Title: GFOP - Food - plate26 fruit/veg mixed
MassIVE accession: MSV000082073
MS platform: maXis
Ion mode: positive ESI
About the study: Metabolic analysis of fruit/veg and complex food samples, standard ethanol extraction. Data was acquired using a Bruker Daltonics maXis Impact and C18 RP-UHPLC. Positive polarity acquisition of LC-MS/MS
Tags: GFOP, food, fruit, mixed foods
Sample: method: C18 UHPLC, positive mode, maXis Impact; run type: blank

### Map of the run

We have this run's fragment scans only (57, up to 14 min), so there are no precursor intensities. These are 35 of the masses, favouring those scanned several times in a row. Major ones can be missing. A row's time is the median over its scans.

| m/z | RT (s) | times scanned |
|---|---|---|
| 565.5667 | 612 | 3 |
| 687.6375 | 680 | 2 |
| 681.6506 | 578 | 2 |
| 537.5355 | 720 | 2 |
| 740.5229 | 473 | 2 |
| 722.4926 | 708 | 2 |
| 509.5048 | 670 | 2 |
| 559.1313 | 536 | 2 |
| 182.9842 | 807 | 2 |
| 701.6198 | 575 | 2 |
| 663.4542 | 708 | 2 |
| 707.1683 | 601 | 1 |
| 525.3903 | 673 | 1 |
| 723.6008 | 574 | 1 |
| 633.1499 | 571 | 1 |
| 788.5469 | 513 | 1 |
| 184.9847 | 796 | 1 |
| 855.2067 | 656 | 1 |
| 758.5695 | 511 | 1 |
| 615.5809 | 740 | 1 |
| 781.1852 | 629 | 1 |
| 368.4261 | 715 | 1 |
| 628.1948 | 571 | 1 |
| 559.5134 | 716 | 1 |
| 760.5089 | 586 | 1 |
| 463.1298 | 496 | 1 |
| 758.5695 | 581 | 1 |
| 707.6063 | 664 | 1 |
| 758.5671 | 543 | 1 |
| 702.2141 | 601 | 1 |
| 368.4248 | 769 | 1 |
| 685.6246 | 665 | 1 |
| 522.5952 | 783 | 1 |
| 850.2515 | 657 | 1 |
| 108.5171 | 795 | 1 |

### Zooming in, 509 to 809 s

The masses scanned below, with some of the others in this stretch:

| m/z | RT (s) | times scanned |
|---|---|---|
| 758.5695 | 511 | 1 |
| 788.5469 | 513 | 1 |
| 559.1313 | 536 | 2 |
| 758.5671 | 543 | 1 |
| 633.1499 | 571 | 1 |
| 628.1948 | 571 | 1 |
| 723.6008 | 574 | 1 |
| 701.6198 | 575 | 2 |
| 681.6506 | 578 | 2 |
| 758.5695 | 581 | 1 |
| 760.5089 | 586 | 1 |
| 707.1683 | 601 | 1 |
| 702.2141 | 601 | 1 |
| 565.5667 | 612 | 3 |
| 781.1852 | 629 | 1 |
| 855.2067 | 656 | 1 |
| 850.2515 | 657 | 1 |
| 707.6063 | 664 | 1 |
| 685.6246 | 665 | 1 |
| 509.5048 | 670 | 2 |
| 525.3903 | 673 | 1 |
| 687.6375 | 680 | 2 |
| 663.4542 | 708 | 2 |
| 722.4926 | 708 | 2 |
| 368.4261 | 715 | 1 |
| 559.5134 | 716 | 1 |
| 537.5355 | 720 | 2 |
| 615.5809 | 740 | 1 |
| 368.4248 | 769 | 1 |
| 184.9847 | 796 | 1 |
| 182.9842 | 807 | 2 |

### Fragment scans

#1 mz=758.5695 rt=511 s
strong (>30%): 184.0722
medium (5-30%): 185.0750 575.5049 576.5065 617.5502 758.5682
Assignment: The ion is C42H81NO8P+. Confidence 0.97. Likely class: Glycerophospholipids.
Peaks:
- 184.0722: C5H15NO4P+
- 575.5049: C37H67O4+ loss of C5H14NO4P
- 617.5502: C40H73O4+ loss of C2H8NO4P
- 758.5682: precursor

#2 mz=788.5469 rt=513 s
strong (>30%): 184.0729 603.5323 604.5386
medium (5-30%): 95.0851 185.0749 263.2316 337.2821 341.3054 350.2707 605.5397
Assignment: phosphatidylserine; PS 36:2; C42H78NO10P; [M+H]+.
Peaks:
- 95.0851: C7H11+
- 341.3054: C21H41O3+
- 350.2707: C21H36NO3+
- 603.5323: C39H71O4+ loss of C3H8NO6P

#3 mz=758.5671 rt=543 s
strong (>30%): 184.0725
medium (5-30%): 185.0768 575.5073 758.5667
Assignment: Ion C42H81NO8P+, likely [M+H]+ of C42H80NO8P; structure open. Confidence 0.95. Likely class: Glycerophospholipids.
Peaks:
- 184.0725: C5H15NO4P+
- 575.5073: C37H67O4+ loss of C5H14NO4P
- 758.5667: precursor

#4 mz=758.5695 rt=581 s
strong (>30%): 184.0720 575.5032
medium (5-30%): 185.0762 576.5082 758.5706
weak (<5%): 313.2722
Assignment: Fragments are those of a phosphatidylcholine. Mass fits PC 34:2, C42H80NO8P, as [M+H]+. Only the total of carbons and double bonds is known.
Peaks:
- 184.0720: C5H15NO4P+
- 313.2722: C19H37O3+
- 575.5032: C37H67O4+ loss of C5H14NO4P
- 758.5706: precursor

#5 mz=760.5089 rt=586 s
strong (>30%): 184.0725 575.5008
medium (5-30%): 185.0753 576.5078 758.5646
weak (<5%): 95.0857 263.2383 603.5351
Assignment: Lipid: PS 34:2 (C40H74NO10P, [M+H]+).
Peaks:
- 575.5008: C37H67O4+ loss of C3H8NO6P
- 576.5078: C33H71NO4P+ loss of C7H4O6
- 603.5351: C39H71O4+ loss of CH4NO6P

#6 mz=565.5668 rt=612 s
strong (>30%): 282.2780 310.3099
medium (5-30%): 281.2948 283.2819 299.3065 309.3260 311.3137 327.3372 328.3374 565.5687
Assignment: Tentatively N-[2-(hexadecanoylamino)ethyl]octadecanamide, CCCCCCCCCCCCCCCCCC(=O)NCCNC(=O)CCCCCCCCCCCCCCC or a related isomer (C36H72N2O2, [M+H]+). Confidence 0.52. Likely class: Fatty Acyls.
Candidates for C36H72N2O2 [M+H]+, with the chance of each:
- N-[2-(hexadecanoylamino)ethyl]octadecanamide, CCCCCCCCCCCCCCCCCC(=O)NCCNC(=O)CCCCCCCCCCCCCCC 0.43
- something else 0.57
Peaks:
- 281.2948: C18H37N2+
- 282.2780: C18H36NO+
- 299.3065: C18H39N2O+
- 309.3260: C20H41N2+
- 310.3099: C20H40NO+
- 327.3372: C20H43N2O+
- 565.5687: precursor

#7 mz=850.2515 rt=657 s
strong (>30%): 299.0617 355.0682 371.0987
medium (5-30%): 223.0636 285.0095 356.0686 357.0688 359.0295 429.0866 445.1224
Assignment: Reads as siloxane background ion. Confidence 0.95.

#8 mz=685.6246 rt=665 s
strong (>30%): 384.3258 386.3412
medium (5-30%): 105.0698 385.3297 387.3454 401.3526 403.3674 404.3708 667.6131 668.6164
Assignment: Best ion formula, uncertain: C44H81N2O3+. Confidence 0.59.
Candidates for C44H80N2O3 [M+H]+, with the chance of each:
- CCCCCCCCCCCCCCCCCC(=O)NCc1cccc(CNC(=O)CCCCCCCCCCC(O)CCCCCC)c1 0.26
- something else 0.74
Peaks:
- 105.0698: C8H9+
- 384.3258: C26H42NO+
- 386.3412: C26H44NO+
- 401.3526: C26H45N2O+
- 403.3674: C26H47N2O+
- 667.6131: C44H79N2O2+ loss of H2O

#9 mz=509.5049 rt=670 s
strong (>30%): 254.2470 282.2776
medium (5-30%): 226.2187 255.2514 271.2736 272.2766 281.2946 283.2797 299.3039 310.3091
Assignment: Tentatively N-[2-(tetradecanoylamino)ethyl]hexadecanamide, CCCCCCCCCCCCCCCC(=O)NCCNC(=O)CCCCCCCCCCCCC or a related isomer (C32H64N2O2, [M+H]+). Confidence 0.50. Likely class: Fatty Acyls.
Peaks:
- 254.2470: C16H32NO+
- 271.2736: C16H35N2O+
- 281.2946: C18H37N2+
- 282.2776: C18H36NO+
- 299.3039: C18H39N2O+
- 310.3091: C20H40NO+ loss of C12H25NO

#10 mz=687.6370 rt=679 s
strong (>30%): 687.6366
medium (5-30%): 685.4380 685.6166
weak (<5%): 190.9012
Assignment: The ion is C42H84N2NaO3+. Another ion of the same compound would help confirm this.

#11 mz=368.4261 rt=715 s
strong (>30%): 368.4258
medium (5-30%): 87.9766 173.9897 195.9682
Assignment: Best ion formula, uncertain: C25H54N+. This scan alone may not settle the call.

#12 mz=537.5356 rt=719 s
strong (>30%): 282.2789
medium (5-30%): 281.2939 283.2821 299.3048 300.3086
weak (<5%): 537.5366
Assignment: Tentatively N-[2-(hexadecanoylamino)ethyl]hexadecanamide, CCCCCCCCCCCCCCCC(=O)NCCNC(=O)CCCCCCCCCCCCCCC or a related isomer (C34H68N2O2, [M+H]+). Confidence 0.68. Likely class: Fatty Acyls.
Peaks:
- 281.2939: C18H37N2+
- 282.2789: C18H36NO+
- 299.3048: C18H39N2O+
- 537.5366: precursor

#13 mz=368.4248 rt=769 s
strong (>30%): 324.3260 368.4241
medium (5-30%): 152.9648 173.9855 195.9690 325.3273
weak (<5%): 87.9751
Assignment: Best ion formula, uncertain: C25H54N+.

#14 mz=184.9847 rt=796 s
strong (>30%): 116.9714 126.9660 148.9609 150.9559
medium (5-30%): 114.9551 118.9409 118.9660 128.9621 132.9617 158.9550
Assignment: Reads as inorganic or metal-containing ion. Confidence 0.80.

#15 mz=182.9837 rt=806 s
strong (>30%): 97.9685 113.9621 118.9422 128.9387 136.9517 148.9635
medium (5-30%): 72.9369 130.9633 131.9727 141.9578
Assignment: Reads as inorganic or metal-containing ion. Confidence 0.80.

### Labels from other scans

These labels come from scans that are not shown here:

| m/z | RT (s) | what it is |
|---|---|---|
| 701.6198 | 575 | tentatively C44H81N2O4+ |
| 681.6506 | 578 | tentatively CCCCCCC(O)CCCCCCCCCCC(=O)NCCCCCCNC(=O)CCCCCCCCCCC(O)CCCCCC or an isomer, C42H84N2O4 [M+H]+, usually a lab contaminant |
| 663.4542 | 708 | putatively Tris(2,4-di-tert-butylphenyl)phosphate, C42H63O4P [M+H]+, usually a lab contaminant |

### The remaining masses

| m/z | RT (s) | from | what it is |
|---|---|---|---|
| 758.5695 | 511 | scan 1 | C42H81NO8P+ |
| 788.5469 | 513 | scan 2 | PS 36:2, C42H78NO10P [M+H]+ |
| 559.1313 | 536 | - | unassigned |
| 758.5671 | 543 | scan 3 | probably C42H80NO8P [M+H]+ |
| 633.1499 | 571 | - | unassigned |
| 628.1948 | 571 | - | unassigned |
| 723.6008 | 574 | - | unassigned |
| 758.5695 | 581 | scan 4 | PC 34:2, C42H80NO8P [M+H]+ |
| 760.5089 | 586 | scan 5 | PS 34:2, C40H74NO10P [M+H]+ |
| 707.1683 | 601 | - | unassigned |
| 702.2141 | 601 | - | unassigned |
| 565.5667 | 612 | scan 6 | tentatively N-[2-(hexadecanoylamino)ethyl]octadecanamide or an isomer, C36H72N2O2 [M+H]+, usually a lab contaminant |
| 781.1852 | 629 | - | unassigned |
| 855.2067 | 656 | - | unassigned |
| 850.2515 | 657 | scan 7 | probably a siloxane background ion |
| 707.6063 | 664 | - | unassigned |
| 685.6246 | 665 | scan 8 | tentatively C44H81N2O3+ |
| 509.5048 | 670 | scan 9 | tentatively N-[2-(tetradecanoylamino)ethyl]hexadecanamide or an isomer, C32H64N2O2 [M+H]+, usually a lab contaminant |
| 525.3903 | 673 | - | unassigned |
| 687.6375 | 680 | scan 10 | probably C42H84N2NaO3+ |
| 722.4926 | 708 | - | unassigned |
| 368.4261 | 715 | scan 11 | tentatively C25H54N+ |
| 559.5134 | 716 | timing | probably [M+Na]+ of the molecule that gives 537.5355 (tentatively N-[2-(hexadecanoylamino)ethyl]hexadecanamide or an isomer), usually a lab contaminant |
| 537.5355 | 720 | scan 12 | tentatively N-[2-(hexadecanoylamino)ethyl]hexadecanamide or an isomer, C34H68N2O2 [M+H]+, usually a lab contaminant |
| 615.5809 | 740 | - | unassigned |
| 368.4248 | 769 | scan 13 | tentatively C25H54N+ |
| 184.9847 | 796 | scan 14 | probably an inorganic or metal-containing ion |
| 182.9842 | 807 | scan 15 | probably an inorganic or metal-containing ion |

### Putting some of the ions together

- At 720 s, 2 masses probably come from one molecule, tentatively N-[2-(hexadecanoylamino)ethyl]hexadecanamide or an isomer (C34H68N2O2), usually a lab contaminant: 537.5355 [M+H]+ and 559.5134 [M+Na]+.